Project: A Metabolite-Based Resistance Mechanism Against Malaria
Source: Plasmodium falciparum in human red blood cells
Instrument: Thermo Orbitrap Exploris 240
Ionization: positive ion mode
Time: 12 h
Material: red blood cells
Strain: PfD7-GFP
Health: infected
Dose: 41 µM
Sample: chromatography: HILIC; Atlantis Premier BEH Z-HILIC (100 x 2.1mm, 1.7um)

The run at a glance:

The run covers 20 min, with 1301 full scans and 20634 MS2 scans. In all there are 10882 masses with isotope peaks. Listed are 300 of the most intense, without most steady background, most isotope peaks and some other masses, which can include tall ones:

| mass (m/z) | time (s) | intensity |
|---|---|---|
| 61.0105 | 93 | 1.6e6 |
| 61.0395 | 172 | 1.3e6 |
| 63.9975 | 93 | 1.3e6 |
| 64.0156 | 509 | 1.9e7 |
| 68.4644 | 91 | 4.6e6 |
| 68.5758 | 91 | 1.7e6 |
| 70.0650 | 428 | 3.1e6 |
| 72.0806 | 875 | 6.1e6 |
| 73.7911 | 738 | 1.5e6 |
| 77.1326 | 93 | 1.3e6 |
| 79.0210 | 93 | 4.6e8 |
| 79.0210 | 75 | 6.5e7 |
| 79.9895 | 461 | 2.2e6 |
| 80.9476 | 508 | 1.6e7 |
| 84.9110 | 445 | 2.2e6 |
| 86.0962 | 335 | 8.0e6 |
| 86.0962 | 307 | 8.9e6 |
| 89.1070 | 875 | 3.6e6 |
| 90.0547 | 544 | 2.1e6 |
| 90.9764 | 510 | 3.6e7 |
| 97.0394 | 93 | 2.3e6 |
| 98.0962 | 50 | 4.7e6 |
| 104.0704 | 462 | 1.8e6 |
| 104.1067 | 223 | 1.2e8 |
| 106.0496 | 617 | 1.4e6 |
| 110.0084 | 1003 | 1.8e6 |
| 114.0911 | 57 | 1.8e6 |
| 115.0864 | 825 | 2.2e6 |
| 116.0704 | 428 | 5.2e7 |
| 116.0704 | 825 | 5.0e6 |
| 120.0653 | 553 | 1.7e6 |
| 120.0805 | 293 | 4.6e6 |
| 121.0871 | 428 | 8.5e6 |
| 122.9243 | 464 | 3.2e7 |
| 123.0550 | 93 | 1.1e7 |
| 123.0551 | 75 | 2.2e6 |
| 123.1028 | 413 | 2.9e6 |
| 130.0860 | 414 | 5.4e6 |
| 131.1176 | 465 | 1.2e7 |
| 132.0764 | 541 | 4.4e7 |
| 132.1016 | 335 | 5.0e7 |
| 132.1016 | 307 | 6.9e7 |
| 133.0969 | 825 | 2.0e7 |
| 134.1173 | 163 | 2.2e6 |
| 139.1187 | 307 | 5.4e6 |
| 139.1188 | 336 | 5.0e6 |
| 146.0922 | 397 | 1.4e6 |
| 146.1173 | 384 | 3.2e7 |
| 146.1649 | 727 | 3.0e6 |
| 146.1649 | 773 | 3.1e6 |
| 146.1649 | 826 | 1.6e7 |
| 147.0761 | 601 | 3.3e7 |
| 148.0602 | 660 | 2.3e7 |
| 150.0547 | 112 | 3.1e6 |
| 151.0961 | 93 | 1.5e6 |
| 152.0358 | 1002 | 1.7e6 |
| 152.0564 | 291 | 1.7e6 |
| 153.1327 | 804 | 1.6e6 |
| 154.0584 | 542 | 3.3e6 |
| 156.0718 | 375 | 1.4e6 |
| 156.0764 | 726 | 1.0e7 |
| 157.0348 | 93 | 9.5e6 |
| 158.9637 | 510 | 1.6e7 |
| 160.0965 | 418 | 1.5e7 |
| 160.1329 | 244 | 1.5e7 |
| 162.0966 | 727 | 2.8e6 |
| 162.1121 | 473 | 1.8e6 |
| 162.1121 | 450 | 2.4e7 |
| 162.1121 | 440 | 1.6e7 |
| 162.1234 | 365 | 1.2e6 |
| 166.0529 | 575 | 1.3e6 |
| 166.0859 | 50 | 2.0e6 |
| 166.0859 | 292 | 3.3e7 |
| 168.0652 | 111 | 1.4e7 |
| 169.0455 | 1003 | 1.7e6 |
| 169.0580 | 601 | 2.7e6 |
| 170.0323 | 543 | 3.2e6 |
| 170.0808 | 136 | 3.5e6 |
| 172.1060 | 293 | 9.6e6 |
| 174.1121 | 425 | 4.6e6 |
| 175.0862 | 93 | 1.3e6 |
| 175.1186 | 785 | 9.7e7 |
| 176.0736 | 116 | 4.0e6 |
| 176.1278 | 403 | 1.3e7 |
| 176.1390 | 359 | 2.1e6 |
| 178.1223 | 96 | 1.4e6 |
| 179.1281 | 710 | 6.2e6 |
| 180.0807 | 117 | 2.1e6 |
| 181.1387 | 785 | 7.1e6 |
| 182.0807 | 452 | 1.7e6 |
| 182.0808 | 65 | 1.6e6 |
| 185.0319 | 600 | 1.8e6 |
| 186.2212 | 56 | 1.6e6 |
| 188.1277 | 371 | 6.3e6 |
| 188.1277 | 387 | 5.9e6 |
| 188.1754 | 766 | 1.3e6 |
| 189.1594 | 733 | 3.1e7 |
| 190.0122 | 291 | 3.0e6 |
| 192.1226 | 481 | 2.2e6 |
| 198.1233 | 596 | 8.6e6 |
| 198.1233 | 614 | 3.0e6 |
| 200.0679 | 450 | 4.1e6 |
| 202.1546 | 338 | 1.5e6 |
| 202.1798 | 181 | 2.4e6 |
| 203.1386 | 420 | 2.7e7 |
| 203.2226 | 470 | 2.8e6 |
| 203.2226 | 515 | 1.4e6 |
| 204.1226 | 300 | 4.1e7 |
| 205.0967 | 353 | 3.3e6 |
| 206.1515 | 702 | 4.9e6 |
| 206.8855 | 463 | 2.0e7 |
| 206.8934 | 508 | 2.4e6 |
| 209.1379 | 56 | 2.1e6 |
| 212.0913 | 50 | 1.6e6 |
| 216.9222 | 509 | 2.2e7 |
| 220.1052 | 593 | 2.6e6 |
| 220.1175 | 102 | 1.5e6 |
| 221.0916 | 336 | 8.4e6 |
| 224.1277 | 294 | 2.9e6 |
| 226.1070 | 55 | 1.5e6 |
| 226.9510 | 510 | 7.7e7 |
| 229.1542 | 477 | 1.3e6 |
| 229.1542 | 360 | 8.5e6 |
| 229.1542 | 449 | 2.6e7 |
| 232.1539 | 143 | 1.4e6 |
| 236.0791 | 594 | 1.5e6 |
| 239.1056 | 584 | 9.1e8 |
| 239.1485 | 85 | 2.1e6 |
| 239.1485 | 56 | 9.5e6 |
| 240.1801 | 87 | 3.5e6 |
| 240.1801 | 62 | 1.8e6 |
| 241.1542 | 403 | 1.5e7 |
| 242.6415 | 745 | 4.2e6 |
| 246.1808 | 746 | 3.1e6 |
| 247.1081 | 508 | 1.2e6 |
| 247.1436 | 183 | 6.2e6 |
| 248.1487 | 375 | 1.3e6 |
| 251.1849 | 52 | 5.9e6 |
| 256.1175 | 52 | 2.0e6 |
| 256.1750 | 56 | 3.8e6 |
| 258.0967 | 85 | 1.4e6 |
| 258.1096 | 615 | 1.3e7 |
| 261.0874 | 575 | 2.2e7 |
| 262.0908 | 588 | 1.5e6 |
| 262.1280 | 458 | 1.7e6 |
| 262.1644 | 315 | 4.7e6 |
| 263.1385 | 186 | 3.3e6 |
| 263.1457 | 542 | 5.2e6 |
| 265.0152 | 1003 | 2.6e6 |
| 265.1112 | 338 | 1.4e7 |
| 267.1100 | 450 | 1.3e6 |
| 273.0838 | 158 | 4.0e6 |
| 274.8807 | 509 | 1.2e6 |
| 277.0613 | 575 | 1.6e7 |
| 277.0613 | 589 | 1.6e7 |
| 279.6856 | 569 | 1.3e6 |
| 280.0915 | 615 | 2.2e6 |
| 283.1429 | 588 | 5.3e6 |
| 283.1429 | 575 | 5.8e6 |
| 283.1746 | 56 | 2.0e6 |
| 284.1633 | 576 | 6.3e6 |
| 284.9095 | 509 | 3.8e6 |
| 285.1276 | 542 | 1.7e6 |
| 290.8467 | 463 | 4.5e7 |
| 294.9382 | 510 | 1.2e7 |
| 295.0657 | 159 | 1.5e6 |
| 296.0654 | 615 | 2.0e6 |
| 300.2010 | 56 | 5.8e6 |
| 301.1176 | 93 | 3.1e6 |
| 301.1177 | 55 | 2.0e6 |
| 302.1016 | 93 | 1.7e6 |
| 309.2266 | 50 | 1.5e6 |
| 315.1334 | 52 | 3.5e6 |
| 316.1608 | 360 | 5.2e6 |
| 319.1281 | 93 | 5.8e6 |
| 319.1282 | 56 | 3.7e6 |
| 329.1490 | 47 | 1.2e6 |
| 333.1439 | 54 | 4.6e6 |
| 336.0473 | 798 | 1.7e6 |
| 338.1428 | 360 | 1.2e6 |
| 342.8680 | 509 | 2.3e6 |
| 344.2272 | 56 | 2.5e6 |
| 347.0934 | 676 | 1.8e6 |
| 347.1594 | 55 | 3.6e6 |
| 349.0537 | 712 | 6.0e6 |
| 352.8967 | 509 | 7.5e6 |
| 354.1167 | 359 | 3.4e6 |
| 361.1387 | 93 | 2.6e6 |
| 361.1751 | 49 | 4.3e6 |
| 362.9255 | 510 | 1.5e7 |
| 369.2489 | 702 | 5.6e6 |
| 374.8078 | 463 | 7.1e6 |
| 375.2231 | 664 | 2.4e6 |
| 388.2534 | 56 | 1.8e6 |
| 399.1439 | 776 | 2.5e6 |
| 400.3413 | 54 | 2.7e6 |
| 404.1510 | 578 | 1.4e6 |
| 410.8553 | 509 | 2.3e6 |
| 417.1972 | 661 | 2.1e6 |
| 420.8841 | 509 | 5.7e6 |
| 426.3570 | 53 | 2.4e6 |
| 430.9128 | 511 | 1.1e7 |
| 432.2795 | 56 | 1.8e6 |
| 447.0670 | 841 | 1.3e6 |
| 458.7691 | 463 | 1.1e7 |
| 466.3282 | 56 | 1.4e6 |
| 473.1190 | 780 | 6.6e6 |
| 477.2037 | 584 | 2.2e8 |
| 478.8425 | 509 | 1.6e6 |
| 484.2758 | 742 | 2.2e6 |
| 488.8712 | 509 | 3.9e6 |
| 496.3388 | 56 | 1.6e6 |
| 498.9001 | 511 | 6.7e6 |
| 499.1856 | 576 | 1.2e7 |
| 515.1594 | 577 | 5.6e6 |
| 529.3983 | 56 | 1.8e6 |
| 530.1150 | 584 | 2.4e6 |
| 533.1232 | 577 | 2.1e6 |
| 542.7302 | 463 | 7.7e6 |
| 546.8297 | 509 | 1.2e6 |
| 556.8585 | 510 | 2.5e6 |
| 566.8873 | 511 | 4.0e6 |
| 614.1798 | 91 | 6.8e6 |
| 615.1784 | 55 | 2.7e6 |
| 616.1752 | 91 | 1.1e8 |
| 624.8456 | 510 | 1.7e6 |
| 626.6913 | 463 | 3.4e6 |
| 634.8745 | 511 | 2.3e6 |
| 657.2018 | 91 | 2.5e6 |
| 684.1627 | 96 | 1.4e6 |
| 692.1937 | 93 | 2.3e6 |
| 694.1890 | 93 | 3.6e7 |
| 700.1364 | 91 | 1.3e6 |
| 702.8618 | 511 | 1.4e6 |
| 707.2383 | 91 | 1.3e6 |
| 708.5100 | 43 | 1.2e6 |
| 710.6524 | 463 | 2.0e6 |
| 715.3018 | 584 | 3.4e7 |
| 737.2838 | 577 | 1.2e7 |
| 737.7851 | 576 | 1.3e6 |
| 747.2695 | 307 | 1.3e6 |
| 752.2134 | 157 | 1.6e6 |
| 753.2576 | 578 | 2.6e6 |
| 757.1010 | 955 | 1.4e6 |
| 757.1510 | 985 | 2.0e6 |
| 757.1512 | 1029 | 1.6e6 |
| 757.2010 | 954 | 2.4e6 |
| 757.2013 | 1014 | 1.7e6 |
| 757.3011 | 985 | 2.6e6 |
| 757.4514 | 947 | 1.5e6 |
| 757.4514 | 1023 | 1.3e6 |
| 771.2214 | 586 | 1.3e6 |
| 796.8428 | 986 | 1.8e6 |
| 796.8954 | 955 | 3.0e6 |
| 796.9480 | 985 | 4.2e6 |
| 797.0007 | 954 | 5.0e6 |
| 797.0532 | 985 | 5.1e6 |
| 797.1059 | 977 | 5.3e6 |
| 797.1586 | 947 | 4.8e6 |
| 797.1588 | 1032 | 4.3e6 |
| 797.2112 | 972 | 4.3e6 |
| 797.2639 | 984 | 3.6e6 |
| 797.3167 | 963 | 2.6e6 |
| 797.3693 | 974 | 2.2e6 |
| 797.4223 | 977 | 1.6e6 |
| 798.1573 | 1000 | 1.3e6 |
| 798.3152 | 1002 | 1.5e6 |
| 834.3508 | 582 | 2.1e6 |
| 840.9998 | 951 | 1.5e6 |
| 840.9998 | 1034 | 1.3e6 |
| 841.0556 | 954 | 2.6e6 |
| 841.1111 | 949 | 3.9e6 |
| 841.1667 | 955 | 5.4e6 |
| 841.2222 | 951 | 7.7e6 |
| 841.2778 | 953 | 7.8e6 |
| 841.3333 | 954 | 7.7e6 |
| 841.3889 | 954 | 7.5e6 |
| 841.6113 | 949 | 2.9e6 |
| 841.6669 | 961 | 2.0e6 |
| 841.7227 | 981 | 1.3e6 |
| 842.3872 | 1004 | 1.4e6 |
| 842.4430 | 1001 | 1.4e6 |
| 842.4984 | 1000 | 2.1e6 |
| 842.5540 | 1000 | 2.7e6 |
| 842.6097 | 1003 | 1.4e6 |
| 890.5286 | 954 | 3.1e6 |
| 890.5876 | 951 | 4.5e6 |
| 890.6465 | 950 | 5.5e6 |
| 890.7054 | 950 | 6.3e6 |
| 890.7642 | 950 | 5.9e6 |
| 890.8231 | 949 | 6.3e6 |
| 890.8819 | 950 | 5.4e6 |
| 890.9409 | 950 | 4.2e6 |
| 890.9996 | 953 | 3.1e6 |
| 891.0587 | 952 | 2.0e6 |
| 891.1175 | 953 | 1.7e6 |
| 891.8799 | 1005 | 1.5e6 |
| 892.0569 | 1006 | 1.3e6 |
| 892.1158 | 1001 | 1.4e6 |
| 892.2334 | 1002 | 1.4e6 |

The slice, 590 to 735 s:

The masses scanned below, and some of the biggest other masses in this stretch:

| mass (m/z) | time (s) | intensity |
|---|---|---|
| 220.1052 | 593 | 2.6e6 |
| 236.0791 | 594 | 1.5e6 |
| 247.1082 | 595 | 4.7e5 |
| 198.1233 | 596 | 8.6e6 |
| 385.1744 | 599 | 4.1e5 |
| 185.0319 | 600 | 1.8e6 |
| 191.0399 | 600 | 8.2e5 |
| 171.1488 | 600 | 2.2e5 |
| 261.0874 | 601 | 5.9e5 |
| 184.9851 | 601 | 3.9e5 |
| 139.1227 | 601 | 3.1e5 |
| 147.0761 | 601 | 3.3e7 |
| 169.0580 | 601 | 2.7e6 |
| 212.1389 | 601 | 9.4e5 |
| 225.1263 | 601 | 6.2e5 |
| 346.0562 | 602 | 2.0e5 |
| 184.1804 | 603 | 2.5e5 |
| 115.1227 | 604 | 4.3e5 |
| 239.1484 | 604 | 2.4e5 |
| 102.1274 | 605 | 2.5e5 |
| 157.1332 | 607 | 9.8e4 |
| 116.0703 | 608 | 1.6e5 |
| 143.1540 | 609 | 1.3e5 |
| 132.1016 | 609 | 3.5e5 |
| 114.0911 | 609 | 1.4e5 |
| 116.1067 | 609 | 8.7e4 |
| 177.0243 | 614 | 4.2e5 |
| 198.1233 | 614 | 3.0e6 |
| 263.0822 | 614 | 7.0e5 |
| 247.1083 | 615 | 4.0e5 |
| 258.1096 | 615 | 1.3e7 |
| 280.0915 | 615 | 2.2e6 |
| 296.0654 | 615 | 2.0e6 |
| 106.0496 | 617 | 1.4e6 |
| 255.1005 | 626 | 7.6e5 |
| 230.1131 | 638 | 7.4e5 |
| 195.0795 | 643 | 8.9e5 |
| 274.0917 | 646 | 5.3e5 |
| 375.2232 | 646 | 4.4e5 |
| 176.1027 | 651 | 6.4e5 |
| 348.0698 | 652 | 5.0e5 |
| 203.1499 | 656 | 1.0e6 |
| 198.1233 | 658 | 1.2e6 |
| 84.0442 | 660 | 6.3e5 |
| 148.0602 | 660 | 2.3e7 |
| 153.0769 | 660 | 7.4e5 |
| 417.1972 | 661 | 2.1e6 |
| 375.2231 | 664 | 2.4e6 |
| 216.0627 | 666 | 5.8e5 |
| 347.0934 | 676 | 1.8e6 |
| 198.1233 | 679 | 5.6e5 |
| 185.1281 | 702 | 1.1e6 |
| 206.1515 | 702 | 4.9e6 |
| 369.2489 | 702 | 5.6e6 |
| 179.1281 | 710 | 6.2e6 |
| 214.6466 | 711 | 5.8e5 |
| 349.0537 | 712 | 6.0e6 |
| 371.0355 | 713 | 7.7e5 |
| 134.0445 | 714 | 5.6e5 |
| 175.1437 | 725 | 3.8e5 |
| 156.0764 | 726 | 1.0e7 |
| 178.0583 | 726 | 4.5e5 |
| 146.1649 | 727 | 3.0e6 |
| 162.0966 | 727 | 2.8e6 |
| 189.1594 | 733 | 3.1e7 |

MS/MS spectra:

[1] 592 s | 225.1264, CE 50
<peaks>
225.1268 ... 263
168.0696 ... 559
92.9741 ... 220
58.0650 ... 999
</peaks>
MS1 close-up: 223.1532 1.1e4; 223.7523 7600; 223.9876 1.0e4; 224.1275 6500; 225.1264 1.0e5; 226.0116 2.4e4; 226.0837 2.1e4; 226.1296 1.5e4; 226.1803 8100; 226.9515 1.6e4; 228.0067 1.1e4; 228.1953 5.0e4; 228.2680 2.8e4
Ion formula C8H21N2O3S+; adduct and structure open. A better scan would help confirm this. Estimated probability 0.97.
Peaks: 58.0650 C3H8N+; 168.0696 C5H14NO3S+; 225.1268 precursor

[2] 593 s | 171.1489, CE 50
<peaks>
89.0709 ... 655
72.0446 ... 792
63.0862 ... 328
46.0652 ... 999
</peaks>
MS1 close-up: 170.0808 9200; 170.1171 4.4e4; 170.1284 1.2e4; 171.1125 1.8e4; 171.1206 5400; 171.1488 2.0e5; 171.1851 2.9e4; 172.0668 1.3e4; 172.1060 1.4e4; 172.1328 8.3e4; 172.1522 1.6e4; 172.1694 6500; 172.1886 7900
Ion C9H19N2O+, likely [M+H]+ of C9H18N2O; structure open. Estimated probability 0.88.
Peaks: 46.0652 C2H8N+; 72.0446 C3H6NO+; 89.0709 C3H9N2O+
Structure candidates for C9H18N2O [M+H]+, most likely first: 1-Cyclohexyl-3-ethylurea, CCNC(=O)NC1CCCCC1 10%; 3-Cyclohexyl-1,1-dimethylurea, CN(C)C(=O)NC1CCCCC1 5%; not listed 85%

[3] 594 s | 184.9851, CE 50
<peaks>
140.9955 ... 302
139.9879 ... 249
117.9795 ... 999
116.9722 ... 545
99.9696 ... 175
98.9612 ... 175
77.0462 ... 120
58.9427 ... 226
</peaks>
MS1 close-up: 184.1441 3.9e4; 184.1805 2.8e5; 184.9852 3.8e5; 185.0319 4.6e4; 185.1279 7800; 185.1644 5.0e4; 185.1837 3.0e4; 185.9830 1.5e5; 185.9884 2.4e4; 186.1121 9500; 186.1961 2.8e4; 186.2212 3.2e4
Likely inorganic or metal-containing ion. Estimated probability 0.80.

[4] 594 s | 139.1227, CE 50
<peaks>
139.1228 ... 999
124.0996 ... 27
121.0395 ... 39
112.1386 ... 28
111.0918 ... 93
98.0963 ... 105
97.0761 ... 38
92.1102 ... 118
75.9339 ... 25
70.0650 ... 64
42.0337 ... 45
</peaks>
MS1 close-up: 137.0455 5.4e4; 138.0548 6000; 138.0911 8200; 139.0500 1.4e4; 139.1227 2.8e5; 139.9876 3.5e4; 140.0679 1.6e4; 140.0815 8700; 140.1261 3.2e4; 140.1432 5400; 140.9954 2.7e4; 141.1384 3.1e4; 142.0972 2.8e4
Ion formula C8H15N2+; adduct and structure open. Estimated probability 1.00.
Peaks: 42.0337 C2H4N+; 70.0650 C4H8N+; 97.0761 C5H9N2+; 98.0963 C6H12N+; 111.0918 C6H11N2+; 139.1228 precursor

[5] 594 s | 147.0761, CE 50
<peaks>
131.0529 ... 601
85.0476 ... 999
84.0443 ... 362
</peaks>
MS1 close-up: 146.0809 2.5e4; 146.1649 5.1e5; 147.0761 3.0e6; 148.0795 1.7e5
Ion formula C5H11N2O3+; adduct and structure open. Some main peaks are unassigned, so the spectrum may be mixed.

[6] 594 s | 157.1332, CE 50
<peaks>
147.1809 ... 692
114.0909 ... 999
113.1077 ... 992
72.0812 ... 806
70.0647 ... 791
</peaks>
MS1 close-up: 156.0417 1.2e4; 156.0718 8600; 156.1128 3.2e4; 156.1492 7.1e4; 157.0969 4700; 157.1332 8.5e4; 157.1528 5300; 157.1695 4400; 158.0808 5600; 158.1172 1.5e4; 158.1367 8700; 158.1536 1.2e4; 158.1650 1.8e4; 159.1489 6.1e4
Ion C8H17N2O+, likely [M+H]+ of C8H16N2O; structure open. Estimated probability 0.90.
Peaks: 70.0647 C4H8N+; 72.0812 C4H10N+; 113.1077 C6H13N2+; 114.0909 C6H12NO+

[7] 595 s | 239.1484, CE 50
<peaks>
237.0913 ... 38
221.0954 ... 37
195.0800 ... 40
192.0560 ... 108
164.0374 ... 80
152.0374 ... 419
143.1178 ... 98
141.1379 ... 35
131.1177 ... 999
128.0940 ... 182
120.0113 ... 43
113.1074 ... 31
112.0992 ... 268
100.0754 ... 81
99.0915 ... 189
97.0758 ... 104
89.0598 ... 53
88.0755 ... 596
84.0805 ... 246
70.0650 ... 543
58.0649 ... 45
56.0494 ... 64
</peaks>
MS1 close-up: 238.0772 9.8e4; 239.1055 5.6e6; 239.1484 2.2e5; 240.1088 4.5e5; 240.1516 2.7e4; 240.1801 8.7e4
By mass alone: 143.1178 C7H15N2O+, 131.1177 C6H15N2O+, 100.0754 C5H10NO+, 99.0915 C5H11N2+, 97.0758 C5H9N2+, 89.0598 C4H9O2+, 88.0755 C4H10NO+, 84.0805 C5H10N+, 70.0650 C4H8N+, 56.0494 C3H6N+. Often a marker: 84.0805 (lysine or pipecolate immonium), 70.0650 (proline immonium); isomers are possible. Formula: undetermined. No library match. The spectrum may be mixed.

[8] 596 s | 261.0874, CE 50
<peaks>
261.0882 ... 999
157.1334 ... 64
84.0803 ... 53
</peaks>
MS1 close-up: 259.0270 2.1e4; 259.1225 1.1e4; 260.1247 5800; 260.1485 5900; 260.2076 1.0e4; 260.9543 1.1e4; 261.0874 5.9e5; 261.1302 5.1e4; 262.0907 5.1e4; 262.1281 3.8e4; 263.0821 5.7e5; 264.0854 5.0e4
C8H18N2O4S, seen as [M+Na]+; assigned to 4-(2-Hydroxyethyl)-1-piperazineethanesulfonic acid, O=S(=O)(O)CCN1CCN(CCO)CC1. Estimated probability 0.91. Class: Diazinanes. A better scan would help confirm this.
Peaks: 84.0803 C5H10N+; 157.1334 C8H17N2O+ from *CCN1CCN(CCO)CC1; 261.0882 precursor
Structure candidates for C8H18N2O4S [M+Na]+, most likely first: 4-(2-Hydroxyethyl)-1-piperazineethanesulfonic acid, O=S(=O)(O)CCN1CCN(CCO)CC1 91%; not listed 9%

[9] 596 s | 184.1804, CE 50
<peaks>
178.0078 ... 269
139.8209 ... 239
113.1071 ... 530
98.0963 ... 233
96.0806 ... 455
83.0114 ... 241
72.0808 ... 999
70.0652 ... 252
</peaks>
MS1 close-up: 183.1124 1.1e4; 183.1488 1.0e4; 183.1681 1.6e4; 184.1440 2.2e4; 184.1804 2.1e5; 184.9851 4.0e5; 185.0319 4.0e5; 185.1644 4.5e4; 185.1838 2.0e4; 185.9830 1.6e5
Ion C10H22N3+, likely [M+H]+ of C10H21N3; structure open. Estimated probability 0.88.
Peaks: 70.0652 C4H8N+; 72.0808 C4H10N+; 96.0806 C6H10N+; 98.0963 C6H12N+; 113.1071 C6H13N2+
Structure candidates for C10H21N3 [M+H]+, most likely first: N'-(3,4,5,6-tetrahydro-2H-azepin-7-yl)butane-1,4-diamine, NCCCCNC1=NCCCCC1 18%; not listed 82%

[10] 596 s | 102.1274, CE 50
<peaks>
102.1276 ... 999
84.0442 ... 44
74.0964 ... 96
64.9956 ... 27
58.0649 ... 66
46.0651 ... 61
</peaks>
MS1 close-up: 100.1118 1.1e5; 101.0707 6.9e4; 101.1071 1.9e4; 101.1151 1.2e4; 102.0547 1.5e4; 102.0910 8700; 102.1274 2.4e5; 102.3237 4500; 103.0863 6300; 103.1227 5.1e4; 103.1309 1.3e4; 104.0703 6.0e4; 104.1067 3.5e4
Ion C6H16N+, likely [M+H]+ of C6H15N; structure open. Estimated probability 0.83. Class: Organonitrogen compounds.
Peaks: 46.0651 C2H8N+; 58.0649 C3H8N+; 74.0964 C4H12N+; 102.1276 precursor
Structure candidates for C6H15N [M+H]+, most likely first: Triethylamine, CCN(CC)CC 42%; hexylamine, CCCCCCN 16%; methanidyl(pentan-2-yl)azanium, [CH2-][NH2+]C(C)CCC 4%; not listed 38%

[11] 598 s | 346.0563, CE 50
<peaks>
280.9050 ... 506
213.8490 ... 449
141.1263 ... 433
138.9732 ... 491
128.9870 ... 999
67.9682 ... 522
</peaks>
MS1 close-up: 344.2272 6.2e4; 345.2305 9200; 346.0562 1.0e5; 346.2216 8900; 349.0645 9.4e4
Likely inorganic or metal-containing ion. Estimated probability 0.65.

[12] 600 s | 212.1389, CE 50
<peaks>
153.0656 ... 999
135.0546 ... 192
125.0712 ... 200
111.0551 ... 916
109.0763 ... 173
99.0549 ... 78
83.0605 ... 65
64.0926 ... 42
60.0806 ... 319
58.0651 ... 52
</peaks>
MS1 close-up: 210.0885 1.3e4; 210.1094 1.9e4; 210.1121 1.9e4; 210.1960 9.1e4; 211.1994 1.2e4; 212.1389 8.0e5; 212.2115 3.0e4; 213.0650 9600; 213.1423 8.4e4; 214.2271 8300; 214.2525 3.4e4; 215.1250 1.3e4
Ion formula C10H18N3O2+; adduct and structure open. Estimated probability 1.00.
Peaks: 58.0651 C3H8N+; 60.0806 C3H10N+; 83.0605 C4H7N2+; 99.0549 C4H7N2O+; 109.0763 C6H9N2+; 111.0551 C5H7N2O+; 125.0712 C6H9N2O+; 135.0546 C7H7N2O+; 153.0656 C7H9N2O2+

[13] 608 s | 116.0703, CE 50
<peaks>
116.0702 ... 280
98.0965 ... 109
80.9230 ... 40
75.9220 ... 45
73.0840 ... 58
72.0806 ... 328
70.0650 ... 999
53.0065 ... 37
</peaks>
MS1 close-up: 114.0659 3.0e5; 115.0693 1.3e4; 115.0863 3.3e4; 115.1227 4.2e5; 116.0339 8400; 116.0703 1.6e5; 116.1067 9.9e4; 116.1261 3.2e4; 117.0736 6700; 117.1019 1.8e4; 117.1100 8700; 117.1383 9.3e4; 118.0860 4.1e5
C5H9NO2, seen as [M+H]+; assigned to Proline, O=C(O)C1CCCN1. Estimated probability 0.94. Class: Carboxylic acids and derivatives.
Peaks: 70.0650 C4H8N+ pyrrolinium (proline/pyrrolidine immonium); 72.0806 C4H10N+; 116.0702 precursor
Structure candidates for C5H9NO2 [M+H]+, most likely first: Proline, O=C(O)C1CCCN1 94%; not listed 6%

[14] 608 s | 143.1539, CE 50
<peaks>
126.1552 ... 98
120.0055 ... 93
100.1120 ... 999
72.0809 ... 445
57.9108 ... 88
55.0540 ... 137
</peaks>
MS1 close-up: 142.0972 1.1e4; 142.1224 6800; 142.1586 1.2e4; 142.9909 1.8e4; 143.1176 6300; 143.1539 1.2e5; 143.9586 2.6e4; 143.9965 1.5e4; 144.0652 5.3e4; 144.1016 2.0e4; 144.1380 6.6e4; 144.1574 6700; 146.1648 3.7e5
Ion formula C8H19N2+; adduct and structure open. Estimated probability 1.00.
Peaks: 55.0540 C4H7+; 72.0809 C4H10N+; 100.1120 C6H14N+

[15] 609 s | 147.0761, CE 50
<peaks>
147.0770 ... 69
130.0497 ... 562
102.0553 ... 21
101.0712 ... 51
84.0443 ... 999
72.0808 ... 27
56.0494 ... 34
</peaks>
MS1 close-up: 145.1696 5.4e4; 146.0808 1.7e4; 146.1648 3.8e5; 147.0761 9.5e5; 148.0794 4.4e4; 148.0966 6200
[M+H]+ of Glutamine (C5H10N2O3); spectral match. N=C(O)CCC(N)C(=O)O. Belongs to Carboxylic acids and derivatives.
Peaks: 56.0494 C3H6N+; 84.0443 C4H6NO+; 101.0712 C4H9N2O+; 102.0553 C4H8NO2+; 130.0497 C5H8NO3+; 147.0770 precursor

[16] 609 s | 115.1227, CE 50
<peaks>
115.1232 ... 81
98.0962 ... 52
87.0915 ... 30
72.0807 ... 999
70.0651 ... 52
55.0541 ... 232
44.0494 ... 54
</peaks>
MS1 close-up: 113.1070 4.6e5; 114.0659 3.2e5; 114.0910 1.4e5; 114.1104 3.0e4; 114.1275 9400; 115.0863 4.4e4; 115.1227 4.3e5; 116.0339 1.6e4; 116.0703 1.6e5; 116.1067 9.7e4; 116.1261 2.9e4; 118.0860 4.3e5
Ion C6H15N2+, likely [M+H]+ of C6H14N2; structure open. Estimated probability 0.74.
Peaks: 44.0494 C2H6N+; 55.0541 C4H7+; 70.0651 C4H8N+; 72.0807 C4H10N+; 98.0962 C6H12N+; 115.1232 precursor
Structure candidates for C6H14N2 [M+H]+, most likely first: 2,4,5-trimethylimidazolidine, CC1NC(C)C(C)N1 5%; 2-methyl-1,3-diazepane, CC1NCCCCN1 4%; N'-ethenylbutane-1,4-diamine, C=CNCCCCN 4%; 2-(aziridin-1-yl)-2-methylpropan-1-amine, CC(C)(CN)N1CC1 3%; not listed 84%

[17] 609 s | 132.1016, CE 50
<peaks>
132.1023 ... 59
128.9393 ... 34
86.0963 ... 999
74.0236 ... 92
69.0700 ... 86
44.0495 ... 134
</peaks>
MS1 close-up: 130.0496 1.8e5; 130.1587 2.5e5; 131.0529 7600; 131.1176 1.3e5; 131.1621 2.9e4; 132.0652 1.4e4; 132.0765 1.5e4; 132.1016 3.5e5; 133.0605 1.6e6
Ion C6H14NO2+, likely [M+H]+ of C6H13NO2; structure open. Estimated probability 0.84. Class: Carboxylic acids and derivatives.
Peaks: 44.0495 C2H6N+; 69.0700 C5H9+; 74.0236 C2H4NO2+; 86.0963 C5H12N+; 132.1023 precursor
Structure candidates for C6H13NO2 [M+H]+, most likely first: Leucine, CC(C)CC(N)C(=O)O 24%; not listed 76%

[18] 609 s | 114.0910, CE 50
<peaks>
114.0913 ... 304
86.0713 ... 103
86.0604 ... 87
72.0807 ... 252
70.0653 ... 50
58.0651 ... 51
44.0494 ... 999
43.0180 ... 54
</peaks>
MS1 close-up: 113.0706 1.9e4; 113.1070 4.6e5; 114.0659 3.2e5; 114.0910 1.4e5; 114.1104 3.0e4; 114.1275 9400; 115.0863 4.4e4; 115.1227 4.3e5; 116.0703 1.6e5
Ion formula C6H12NO+; adduct and structure open. Estimated probability 0.97.
Peaks: 43.0180 C2H3O+; 44.0494 C2H6N+; 58.0651 C3H8N+; 70.0653 C4H8N+; 72.0807 C4H10N+; 86.0604 C4H8NO+; 114.0913 precursor

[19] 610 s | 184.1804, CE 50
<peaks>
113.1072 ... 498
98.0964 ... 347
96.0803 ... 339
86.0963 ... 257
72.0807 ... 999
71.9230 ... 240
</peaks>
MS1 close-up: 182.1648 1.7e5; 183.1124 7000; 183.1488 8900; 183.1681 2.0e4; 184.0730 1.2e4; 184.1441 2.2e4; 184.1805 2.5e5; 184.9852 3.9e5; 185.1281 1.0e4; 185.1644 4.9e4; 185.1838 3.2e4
Ion C10H22N3+, likely [M+H]+ of C10H21N3; structure open. Estimated probability 0.90.
Peaks: 72.0807 C4H10N+; 86.0963 C5H12N+; 96.0803 C6H10N+; 98.0964 C6H12N+; 113.1072 C6H13N2+
Structure candidates for C10H21N3 [M+H]+, most likely first: N'-(3,4,5,6-tetrahydro-2H-azepin-7-yl)butane-1,4-diamine, NCCCCNC1=NCCCCC1 18%; not listed 82%

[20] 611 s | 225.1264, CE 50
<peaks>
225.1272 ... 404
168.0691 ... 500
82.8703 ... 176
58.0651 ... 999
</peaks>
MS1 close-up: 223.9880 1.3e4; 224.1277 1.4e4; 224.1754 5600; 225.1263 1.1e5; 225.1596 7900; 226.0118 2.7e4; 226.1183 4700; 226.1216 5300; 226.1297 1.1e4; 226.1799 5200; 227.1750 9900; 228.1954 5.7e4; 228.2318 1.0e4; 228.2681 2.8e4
Ion formula C8H21N2O3S+; adduct and structure open. Estimated probability 0.93.
Peaks: 58.0651 C3H8N+; 168.0691 C5H14NO3S+; 225.1272 precursor

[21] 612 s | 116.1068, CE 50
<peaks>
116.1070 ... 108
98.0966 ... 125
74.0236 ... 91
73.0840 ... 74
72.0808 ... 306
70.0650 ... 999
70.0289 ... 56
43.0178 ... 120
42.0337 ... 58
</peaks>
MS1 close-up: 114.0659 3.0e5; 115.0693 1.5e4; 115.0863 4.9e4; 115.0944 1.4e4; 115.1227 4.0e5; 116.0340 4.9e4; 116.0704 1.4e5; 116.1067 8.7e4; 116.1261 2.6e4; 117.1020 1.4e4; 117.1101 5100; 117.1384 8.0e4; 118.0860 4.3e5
Ion formula C6H14NO+; adduct and structure open. Estimated probability 1.00.
Peaks: 42.0337 C2H4N+; 43.0178 C2H3O+; 70.0650 C4H8N+; 72.0808 C4H10N+; 98.0966 C6H12N+; 116.1070 precursor

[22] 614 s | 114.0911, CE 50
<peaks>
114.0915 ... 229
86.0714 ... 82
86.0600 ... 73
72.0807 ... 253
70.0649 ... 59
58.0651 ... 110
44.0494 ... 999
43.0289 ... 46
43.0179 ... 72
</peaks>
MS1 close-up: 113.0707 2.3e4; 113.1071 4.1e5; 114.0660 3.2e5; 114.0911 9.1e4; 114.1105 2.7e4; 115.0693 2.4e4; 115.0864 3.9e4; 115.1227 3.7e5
Ion formula C6H12NO+; adduct and structure open. Estimated probability 0.97.
Peaks: 43.0179 C2H3O+; 44.0494 C2H6N+; 58.0651 C3H8N+; 70.0649 C4H8N+; 72.0807 C4H10N+; 86.0600 C4H8NO+; 114.0915 precursor

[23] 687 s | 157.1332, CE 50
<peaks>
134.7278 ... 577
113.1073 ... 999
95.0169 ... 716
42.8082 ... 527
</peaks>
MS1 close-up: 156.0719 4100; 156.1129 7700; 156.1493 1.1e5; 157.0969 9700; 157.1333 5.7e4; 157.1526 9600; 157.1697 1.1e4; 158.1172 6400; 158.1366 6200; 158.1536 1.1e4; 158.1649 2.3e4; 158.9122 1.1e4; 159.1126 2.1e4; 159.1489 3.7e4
Ion formula C8H17N2O+; adduct and structure open. A better scan would help confirm this. Some main peaks are unassigned, so the spectrum may be mixed.

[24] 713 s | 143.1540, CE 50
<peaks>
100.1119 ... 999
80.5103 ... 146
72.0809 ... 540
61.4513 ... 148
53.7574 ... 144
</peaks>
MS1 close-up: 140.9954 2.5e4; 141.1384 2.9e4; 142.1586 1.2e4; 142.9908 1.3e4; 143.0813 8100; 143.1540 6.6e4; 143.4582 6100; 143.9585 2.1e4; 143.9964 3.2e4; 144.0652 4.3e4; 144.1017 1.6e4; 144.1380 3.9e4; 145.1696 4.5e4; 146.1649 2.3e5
Ion formula C8H19N2+; adduct and structure open. Estimated probability 1.00.
Peaks: 72.0809 C4H10N+; 100.1119 C6H14N+

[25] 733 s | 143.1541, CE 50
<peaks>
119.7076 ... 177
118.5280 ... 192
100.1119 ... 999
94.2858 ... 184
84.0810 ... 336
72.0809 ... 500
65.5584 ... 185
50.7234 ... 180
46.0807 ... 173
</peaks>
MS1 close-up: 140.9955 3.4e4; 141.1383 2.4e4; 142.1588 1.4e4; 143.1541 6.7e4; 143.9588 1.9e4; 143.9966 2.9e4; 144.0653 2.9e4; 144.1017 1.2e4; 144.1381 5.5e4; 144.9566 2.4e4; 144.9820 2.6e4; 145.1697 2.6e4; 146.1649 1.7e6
Ion formula C8H19N2+; adduct and structure open. Estimated probability 1.00.
Peaks: 72.0809 C4H10N+; 84.0810 C5H10N+; 100.1119 C6H14N+

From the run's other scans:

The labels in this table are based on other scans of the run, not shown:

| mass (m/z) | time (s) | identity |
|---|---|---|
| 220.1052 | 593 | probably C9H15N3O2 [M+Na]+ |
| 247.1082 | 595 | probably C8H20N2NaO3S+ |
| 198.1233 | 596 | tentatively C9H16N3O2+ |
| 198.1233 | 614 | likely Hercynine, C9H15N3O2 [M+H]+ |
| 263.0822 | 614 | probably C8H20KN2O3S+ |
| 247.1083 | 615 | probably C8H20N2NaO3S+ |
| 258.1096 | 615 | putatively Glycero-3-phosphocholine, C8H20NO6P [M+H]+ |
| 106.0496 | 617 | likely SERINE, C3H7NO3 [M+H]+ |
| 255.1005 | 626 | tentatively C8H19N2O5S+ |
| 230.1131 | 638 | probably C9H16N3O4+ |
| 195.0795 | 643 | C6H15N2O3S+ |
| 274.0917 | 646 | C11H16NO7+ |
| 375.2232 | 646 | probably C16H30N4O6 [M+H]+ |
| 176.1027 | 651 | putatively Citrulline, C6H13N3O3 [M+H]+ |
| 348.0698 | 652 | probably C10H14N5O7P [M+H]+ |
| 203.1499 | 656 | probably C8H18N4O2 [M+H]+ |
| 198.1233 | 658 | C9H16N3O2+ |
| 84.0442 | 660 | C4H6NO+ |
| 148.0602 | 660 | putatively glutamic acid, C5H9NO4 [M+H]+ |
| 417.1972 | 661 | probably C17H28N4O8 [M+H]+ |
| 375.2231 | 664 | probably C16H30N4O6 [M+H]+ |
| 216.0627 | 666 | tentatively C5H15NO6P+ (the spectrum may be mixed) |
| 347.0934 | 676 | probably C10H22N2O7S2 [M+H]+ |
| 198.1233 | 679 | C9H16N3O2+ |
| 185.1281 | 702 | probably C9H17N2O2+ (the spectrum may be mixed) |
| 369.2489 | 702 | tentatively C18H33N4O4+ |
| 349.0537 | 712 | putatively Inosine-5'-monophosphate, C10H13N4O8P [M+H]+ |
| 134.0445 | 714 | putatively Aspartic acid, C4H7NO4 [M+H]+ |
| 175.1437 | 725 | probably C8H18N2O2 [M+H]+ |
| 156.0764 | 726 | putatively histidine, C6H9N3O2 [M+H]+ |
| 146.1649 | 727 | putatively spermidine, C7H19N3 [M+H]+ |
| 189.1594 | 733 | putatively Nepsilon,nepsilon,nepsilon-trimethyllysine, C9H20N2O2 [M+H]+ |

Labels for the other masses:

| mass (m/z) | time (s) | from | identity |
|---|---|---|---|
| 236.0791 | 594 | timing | probably [M+K]+ of the molecule that gives 220.1052 (C9H15N3O2) |
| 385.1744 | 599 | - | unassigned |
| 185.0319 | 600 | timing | probably [M+K]+ of the molecule that gives 147.0761 (putatively Glutamine) |
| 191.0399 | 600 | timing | probably [M+2Na-H]+ of the molecule that gives 147.0761 (putatively Glutamine) |
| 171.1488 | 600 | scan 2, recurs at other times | probably C9H18N2O [M+H]+ (perhaps background, or a peak's tail) |
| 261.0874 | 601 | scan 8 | likely 4-(2-Hydroxyethyl)-1-piperazineethanesulfonic acid, C8H18N2O4S [M+Na]+, usually a lab contaminant |
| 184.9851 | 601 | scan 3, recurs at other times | probably an inorganic or metal-containing ion (perhaps background, or a peak's tail) |
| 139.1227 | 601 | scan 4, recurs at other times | C8H15N2+ (perhaps background, or a peak's tail) |
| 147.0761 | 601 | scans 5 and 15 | putatively Glutamine, C5H10N2O3 [M+H]+ |
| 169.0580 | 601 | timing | probably [M+Na]+ of the molecule that gives 147.0761 (putatively Glutamine) |
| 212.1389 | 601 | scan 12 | C10H18N3O2+ |
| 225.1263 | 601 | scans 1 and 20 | probably C8H21N2O3S+ |
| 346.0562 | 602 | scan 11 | probably an inorganic or metal-containing ion |
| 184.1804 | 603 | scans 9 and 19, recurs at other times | probably C10H21N3 [M+H]+ (perhaps background, or a peak's tail) |
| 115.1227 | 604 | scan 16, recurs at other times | probably C6H14N2 [M+H]+ (perhaps background, or a peak's tail) |
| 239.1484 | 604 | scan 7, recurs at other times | unassigned (perhaps background, or a peak's tail) |
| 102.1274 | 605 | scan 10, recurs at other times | probably C6H15N [M+H]+ (perhaps background, or a peak's tail) |
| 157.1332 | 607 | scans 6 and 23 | probably C8H16N2O [M+H]+ |
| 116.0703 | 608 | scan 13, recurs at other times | Proline, C5H9NO2 [M+H]+ (perhaps background, or a peak's tail) |
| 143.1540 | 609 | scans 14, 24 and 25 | C8H19N2+ |
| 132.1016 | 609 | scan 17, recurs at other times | probably C6H13NO2 [M+H]+ (perhaps background, or a peak's tail) |
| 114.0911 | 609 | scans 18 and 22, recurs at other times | C6H12NO+ (perhaps background, or a peak's tail) |
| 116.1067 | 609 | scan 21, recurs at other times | C6H14NO+ (perhaps background, or a peak's tail) |
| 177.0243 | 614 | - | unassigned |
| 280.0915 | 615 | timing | probably [M+Na]+ of the molecule that gives 258.1096 (putatively Glycero-3-phosphocholine) |
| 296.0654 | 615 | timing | probably [M+K]+ of the molecule that gives 258.1096 (putatively Glycero-3-phosphocholine) |
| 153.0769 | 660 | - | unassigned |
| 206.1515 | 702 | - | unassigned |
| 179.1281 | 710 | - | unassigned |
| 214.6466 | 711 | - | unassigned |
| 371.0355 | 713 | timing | probably [M+Na]+ of the molecule that gives 349.0537 (putatively Inosine-5'-monophosphate) |
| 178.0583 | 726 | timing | probably [M+Na]+ of the molecule that gives 156.0764 (putatively histidine) |
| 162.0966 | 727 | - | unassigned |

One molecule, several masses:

- At 593 s, 2 masses probably come from one molecule, C9H15N3O2: 220.1052 [M+Na]+ and 236.0791 [M+K]+.
- At 601 s, 4 masses probably come from one molecule, putatively Glutamine (C5H10N2O3): 147.0761 [M+H]+, 169.0580 [M+Na]+, 185.0319 [M+K]+ and 191.0399 [M+2Na-H]+.
- At 615 s, 3 masses probably come from one molecule, putatively Glycero-3-phosphocholine (C8H20NO6P): 258.1096 [M+H]+, 280.0915 [M+Na]+ and 296.0654 [M+K]+.
- At 712 s, 2 masses probably come from one molecule, putatively Inosine-5'-monophosphate (C10H13N4O8P): 349.0537 [M+H]+ and 371.0355 [M+Na]+.
- At 726 s, 2 masses probably come from one molecule, putatively histidine (C6H9N3O2): 156.0764 [M+H]+ and 178.0583 [M+Na]+.